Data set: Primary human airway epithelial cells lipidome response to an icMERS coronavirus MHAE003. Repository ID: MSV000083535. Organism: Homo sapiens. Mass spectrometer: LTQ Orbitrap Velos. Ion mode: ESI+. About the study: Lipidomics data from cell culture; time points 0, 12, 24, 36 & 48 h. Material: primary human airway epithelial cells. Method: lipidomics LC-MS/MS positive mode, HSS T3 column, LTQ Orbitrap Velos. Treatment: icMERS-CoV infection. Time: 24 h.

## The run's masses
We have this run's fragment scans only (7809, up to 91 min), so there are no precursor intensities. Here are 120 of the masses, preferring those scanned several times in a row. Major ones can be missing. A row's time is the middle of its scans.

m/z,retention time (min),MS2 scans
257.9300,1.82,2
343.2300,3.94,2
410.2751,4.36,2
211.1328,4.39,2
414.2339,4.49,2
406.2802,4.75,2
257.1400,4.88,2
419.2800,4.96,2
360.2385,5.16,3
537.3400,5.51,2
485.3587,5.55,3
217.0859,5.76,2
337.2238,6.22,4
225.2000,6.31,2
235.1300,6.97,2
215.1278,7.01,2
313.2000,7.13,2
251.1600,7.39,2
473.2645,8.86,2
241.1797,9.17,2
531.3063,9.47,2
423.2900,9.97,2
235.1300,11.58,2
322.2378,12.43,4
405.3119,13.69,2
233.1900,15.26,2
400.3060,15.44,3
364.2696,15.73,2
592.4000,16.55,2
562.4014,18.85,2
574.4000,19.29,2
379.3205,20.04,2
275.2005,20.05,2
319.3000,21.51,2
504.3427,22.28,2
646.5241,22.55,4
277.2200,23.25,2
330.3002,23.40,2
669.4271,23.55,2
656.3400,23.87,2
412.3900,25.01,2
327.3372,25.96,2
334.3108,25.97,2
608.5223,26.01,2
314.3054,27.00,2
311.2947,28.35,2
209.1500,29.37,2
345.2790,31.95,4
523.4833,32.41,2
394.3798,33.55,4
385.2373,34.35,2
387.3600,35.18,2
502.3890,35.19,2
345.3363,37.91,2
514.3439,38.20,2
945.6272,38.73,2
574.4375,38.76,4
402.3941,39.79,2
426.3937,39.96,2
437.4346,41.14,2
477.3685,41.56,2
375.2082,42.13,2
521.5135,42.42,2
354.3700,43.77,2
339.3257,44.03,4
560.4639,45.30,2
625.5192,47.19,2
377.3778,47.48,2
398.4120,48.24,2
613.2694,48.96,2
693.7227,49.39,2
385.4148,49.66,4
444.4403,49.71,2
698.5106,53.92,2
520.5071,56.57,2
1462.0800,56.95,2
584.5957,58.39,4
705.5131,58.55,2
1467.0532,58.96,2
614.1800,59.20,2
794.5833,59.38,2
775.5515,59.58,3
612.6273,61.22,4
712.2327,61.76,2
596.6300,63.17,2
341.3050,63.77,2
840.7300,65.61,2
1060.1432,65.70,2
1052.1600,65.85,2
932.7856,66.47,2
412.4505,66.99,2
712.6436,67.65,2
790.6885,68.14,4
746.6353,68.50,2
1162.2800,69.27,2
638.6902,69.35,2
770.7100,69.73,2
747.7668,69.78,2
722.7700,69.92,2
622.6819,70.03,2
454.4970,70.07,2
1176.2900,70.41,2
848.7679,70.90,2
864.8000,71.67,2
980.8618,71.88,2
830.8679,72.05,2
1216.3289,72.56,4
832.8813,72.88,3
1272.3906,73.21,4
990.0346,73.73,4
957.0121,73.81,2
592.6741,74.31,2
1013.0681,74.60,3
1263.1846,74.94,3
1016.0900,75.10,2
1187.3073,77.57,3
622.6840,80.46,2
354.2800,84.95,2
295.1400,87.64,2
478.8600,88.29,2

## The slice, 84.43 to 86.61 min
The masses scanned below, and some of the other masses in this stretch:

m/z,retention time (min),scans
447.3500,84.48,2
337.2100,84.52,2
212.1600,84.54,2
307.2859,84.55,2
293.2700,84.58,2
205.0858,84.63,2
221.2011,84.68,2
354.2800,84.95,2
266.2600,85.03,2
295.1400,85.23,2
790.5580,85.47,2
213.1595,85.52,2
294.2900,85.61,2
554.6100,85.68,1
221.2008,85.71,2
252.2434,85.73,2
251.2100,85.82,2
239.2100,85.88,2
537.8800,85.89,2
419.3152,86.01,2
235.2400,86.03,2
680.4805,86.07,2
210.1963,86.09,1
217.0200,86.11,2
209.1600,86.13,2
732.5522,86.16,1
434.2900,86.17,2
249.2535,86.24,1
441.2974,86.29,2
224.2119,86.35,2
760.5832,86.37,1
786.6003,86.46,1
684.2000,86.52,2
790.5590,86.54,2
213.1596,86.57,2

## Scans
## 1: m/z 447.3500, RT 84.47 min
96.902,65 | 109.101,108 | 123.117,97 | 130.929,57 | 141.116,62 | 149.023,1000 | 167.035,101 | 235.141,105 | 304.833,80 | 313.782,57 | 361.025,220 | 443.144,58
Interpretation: Fragments with one fitting formula: 123.117 C9H15+, 109.101 C8H13+. Candidate ion formulas, none certain: C25H51O4S+, score 0.20.

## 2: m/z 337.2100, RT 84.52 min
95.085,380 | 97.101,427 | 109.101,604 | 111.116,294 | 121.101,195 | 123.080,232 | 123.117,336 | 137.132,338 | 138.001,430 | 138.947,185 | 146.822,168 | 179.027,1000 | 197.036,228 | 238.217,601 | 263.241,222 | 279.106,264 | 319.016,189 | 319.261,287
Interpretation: Fragments with one fitting formula: 137.132 C10H17+, 123.117 C9H15+, 121.101 C9H13+, 111.116 C8H15+, 109.101 C8H13+, 97.101 C7H13+, 95.085 C7H11+.

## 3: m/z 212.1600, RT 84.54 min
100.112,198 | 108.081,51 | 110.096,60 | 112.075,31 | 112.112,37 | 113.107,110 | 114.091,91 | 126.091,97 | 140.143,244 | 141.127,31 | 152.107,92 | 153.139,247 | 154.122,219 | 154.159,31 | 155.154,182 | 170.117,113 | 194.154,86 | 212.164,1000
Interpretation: Unknown.

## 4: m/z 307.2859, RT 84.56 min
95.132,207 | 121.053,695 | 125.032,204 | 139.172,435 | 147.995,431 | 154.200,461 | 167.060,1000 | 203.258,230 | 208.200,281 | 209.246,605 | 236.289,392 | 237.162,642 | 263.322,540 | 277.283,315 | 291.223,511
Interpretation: Ion formula C18H35N4+; adduct and structure open. A better scan would help confirm this.

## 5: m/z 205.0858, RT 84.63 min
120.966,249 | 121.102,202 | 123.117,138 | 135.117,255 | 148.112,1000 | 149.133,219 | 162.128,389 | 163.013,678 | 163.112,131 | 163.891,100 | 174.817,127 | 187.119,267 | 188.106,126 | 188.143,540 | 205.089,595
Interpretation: Fragments with one fitting formula: 121.102 C9H13+.

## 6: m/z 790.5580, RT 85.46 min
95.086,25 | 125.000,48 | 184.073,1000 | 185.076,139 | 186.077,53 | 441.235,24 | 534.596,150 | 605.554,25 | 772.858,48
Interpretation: Ion C42H81NO10P+, likely [M+H]+ of C42H80NO10P; structure open. (p = 0.90). Likely class: Glycerophospholipids.
Peaks:
125.000 = C2H6O4P+
184.073 = C5H15NO4P+
534.596 = C37H76N+

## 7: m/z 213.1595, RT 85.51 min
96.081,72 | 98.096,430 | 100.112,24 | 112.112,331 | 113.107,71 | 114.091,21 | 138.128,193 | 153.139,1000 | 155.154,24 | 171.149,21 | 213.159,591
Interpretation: Ion C11H21N2O2+, likely [M+H]+ of C11H20N2O2; structure open. (p = 0.90).
Peaks:
96.081 = C6H10N+
98.096 = C6H12N+
112.112 = C7H14N+
113.107 = C6H13N2+
138.128 = C9H16N+
153.139 = C9H17N2+
213.159 = C11H21N2O2+ (precursor)

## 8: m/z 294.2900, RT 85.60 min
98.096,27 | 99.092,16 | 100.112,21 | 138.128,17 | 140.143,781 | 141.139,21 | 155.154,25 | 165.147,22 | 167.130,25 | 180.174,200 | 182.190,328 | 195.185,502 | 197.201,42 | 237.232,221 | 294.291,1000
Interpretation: Ion C18H36N3+, likely [M+H]+ of C18H35N3; structure open. (p = 0.87).
Peaks:
140.143 = C9H18N+
180.174 = C12H22N+
182.190 = C12H24N+
195.185 = C12H23N2+
197.201 = C12H25N2+
237.232 = C15H29N2+
294.291 = C18H36N3+ (precursor)

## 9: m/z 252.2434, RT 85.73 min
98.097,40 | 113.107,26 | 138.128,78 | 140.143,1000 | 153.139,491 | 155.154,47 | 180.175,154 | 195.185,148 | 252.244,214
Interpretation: Ion C15H30N3+, likely [M+H]+ of C15H29N3; structure open. (p = 0.98).
Peaks:
98.097 = C6H12N+
138.128 = C9H16N+
140.143 = C9H18N+
153.139 = C9H17N2+
155.154 = C9H19N2+
180.175 = C12H22N+
195.185 = C12H23N2+
252.244 = C15H30N3+ (precursor)

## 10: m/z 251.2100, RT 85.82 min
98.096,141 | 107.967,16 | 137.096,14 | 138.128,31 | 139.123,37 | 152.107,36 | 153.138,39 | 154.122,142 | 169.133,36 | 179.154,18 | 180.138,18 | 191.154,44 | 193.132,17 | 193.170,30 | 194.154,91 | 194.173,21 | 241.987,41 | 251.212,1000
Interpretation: Candidate ion formulas, none certain: C15H27N2O+, score 0.63. If right, neutral C15H26N2O, [M+H]+. Under C15H27N2O+: peaks explained: 194.154 C12H20NO+, 193.170 C12H21N2+, 193.132 C11H17N2O+, 191.154 C12H19N2+, 180.138 C11H18NO+, 179.154 C11H19N2+, 169.133 C9H17N2O+, 154.122 C9H16NO+, 153.138 C9H17N2+, 152.107 C9H14NO+, 139.123 C8H15N2+, 138.128 C9H16N+, 137.096 C9H13O+, 98.096 C6H12N+.

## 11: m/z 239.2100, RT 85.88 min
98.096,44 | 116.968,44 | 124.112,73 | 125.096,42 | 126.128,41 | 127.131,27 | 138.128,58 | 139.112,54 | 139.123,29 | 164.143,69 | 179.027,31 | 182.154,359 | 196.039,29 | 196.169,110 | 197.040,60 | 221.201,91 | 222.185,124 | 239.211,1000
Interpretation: Ion formula C14H27N2O+; adduct and structure open. (p = 0.95).
Peaks:
98.096 = C6H12N+
124.112 = C8H14N+
125.096 = C8H13O+
126.128 = C8H16N+
138.128 = C9H16N+
139.112 = C9H15O+
139.123 = C8H15N2+
164.143 = C11H18N+
182.154 = C11H20NO+
196.169 = C12H22NO+
221.201 = C14H25N2+
222.185 = C14H24NO+
239.211 = C14H27N2O+ (precursor)

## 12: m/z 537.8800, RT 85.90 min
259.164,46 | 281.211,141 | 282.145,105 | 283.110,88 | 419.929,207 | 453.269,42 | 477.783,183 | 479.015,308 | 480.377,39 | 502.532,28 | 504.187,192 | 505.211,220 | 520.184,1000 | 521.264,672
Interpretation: Reads as inorganic or metal-containing ion. A better scan would help confirm this. (p = 0.78)

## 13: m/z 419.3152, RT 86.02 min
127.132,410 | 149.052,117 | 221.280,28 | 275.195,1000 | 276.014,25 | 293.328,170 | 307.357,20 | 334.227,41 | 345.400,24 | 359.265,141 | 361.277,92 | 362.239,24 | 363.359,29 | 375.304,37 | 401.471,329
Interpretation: Ion formula probably C26H43O4+. A better scan would help confirm this. Much of the strong signal is not assigned to this ion.

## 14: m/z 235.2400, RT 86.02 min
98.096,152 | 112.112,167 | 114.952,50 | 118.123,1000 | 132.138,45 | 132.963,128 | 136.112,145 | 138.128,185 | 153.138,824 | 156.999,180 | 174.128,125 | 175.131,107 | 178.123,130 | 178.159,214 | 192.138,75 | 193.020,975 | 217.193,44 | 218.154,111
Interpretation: The ion at 118.123 would be the monomer if this is a proton-bound dimer.

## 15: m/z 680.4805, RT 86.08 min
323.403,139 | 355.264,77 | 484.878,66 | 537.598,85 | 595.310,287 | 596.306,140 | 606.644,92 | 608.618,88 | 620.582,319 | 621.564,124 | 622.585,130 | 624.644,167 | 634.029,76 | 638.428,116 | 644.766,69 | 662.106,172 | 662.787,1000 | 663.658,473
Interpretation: Ion formula probably C42H67NO4P+. Another ion of the same compound would help confirm this.

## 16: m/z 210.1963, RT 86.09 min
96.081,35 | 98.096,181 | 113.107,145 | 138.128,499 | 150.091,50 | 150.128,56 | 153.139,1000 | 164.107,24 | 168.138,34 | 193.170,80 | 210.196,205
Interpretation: Ion C12H24N3+, likely [M+H]+ of C12H23N3; structure open. (p = 0.85).
Peaks:
98.096 = C6H12N+
113.107 = C6H13N2+
138.128 = C9H16N+
150.128 = C10H16N+
153.139 = C9H17N2+
193.170 = C12H21N2+
210.196 = C12H24N3+ (precursor)

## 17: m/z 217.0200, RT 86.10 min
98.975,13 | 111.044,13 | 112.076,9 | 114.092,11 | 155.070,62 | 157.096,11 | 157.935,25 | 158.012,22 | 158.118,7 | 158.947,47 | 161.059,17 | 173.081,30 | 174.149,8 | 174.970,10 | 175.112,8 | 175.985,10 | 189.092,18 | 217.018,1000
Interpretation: Unassigned.

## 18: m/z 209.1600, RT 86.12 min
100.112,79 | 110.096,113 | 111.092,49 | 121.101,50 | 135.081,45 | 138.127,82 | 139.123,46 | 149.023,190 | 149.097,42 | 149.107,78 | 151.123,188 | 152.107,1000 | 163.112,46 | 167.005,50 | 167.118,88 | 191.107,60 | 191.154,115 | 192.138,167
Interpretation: Unknown.

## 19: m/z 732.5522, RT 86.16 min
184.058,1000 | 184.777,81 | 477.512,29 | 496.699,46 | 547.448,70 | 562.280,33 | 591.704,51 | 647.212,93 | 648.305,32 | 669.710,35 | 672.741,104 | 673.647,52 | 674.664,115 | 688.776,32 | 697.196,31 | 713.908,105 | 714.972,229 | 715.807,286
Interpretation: Ion formula probably C40H79NO8P+.

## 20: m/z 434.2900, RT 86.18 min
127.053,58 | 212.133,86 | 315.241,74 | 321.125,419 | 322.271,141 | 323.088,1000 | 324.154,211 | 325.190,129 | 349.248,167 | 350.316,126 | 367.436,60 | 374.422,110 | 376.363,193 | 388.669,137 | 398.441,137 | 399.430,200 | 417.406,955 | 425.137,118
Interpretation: Ion formula probably C25H40NO5+. Much of the strong signal is not assigned to this ion.

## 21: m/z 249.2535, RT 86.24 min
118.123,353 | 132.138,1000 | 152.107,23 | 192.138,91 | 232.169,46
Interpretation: Fragments with one fitting formula: 132.138 C7H18NO+, 118.123 C6H16NO+.

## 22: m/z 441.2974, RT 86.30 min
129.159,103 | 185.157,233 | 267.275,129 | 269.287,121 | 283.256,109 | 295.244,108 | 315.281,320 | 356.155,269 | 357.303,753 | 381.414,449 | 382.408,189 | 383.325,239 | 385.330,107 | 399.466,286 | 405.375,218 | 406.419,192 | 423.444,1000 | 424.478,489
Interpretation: Ion formula probably C26H42NaO4+. Another ion of the same compound would help confirm this.

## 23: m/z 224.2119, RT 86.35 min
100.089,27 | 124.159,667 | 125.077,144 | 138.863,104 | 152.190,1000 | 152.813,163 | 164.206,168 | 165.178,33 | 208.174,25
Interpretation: Ion formula C13H26N3+; adduct and structure open. A better scan would help confirm this. Much of the strong signal is not assigned to this ion.

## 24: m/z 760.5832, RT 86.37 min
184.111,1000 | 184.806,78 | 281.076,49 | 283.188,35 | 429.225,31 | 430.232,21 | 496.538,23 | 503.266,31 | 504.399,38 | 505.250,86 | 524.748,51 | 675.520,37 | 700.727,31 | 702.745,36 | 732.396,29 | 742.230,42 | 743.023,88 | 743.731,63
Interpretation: Probably PC 34:1, C42H82NO8P, as [M+H]+. (p = 0.75).
Peaks:
184.111 = C13H14N+

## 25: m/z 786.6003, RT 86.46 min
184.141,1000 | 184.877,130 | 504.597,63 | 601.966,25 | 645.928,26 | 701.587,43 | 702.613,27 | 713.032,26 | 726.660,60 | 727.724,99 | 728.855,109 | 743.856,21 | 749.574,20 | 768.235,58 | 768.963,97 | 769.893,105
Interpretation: Ion formula probably C44H85NO8P+. Much of the strong signal is not assigned to this ion.

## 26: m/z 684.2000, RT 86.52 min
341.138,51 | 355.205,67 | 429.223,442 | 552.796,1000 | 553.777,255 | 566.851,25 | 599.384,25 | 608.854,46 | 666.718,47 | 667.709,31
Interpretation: Reads as siloxane background ion. A better scan would help confirm this. (p = 0.93)

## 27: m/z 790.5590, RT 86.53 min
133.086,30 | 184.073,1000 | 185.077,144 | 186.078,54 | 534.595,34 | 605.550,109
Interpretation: Ion C42H81NO10P+, likely [M+H]+ of C42H80NO10P; structure open. (p = 0.91). Likely class: Glycerophospholipids.
Peaks:
184.073 = C5H15NO4P+
605.550 = C39H73O4+

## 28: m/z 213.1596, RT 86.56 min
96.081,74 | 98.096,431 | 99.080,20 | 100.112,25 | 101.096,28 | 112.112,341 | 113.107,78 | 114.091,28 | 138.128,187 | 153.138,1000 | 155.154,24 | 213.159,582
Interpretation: Ion C11H21N2O2+, likely [M+H]+ of C11H20N2O2; structure open. (p = 0.90).
Peaks:
96.081 = C6H10N+
98.096 = C6H12N+
112.112 = C7H14N+
113.107 = C6H13N2+
138.128 = C9H16N+
153.138 = C9H17N2+
213.159 = C11H21N2O2+ (precursor)

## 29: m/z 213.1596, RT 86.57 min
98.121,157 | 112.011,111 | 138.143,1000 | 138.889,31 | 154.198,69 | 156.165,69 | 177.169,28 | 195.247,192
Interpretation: Ion formula C11H21N2O2+; adduct and structure open. A better scan would help confirm this. Much of the strong signal is not assigned to this ion.

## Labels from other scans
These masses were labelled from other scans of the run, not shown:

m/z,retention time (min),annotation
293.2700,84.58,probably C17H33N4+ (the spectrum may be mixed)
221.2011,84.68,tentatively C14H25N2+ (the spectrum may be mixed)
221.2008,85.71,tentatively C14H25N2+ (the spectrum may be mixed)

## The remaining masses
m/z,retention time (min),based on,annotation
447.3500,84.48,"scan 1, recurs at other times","not assigned (perhaps background, or a peak's tail)"
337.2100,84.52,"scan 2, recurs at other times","not assigned (perhaps background, or a peak's tail)"
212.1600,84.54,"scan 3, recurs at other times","not assigned (perhaps background, or a peak's tail)"
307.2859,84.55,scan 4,probably C18H35N4+
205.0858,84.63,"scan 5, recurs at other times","not assigned (perhaps background, or a peak's tail)"
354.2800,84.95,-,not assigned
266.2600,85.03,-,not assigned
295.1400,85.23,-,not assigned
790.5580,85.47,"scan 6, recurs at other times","probably C42H80NO10P [M+H]+ (perhaps background, or a peak's tail)"
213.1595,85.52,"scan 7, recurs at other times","probably C11H20N2O2 [M+H]+ (perhaps background, or a peak's tail)"
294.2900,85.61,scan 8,probably C18H35N3 [M+H]+
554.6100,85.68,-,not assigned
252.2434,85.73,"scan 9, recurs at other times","probably C15H29N3 [M+H]+ (perhaps background, or a peak's tail)"
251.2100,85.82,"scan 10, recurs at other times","not assigned (perhaps background, or a peak's tail)"
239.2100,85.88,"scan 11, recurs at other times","C14H27N2O+ (perhaps background, or a peak's tail)"
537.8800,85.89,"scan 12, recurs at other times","probably an inorganic or metal-containing ion (perhaps background, or a peak's tail)"
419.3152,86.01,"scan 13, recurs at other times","tentatively C26H43O4+ (the spectrum may be mixed) (perhaps background, or a peak's tail)"
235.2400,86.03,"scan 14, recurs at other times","not assigned (perhaps background, or a peak's tail)"
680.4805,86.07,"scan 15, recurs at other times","tentatively C42H67NO4P+ (perhaps background, or a peak's tail)"
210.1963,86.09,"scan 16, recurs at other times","probably C12H23N3 [M+H]+ (perhaps background, or a peak's tail)"
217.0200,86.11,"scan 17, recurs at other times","not assigned (perhaps background, or a peak's tail)"
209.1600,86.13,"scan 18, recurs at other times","not assigned (perhaps background, or a peak's tail)"
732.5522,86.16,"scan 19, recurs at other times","tentatively C40H79NO8P+ (perhaps background, or a peak's tail)"
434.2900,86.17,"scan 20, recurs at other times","tentatively C25H40NO5+ (the spectrum may be mixed) (perhaps background, or a peak's tail)"
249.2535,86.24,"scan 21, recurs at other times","not assigned (perhaps background, or a peak's tail)"
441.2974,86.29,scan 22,tentatively C26H42NaO4+
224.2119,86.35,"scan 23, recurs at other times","probably C13H26N3+ (the spectrum may be mixed) (perhaps background, or a peak's tail)"
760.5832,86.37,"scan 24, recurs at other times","likely PC 34:1, C42H82NO8P [M+H]+ (perhaps background, or a peak's tail)"
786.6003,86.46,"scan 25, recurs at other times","tentatively C44H85NO8P+ (the spectrum may be mixed) (perhaps background, or a peak's tail)"
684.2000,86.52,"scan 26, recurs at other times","probably a siloxane background ion (perhaps background, or a peak's tail)"
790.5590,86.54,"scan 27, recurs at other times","probably C42H80NO10P [M+H]+ (perhaps background, or a peak's tail)"
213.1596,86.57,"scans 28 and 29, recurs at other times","probably C11H20N2O2 [M+H]+ (perhaps background, or a peak's tail)"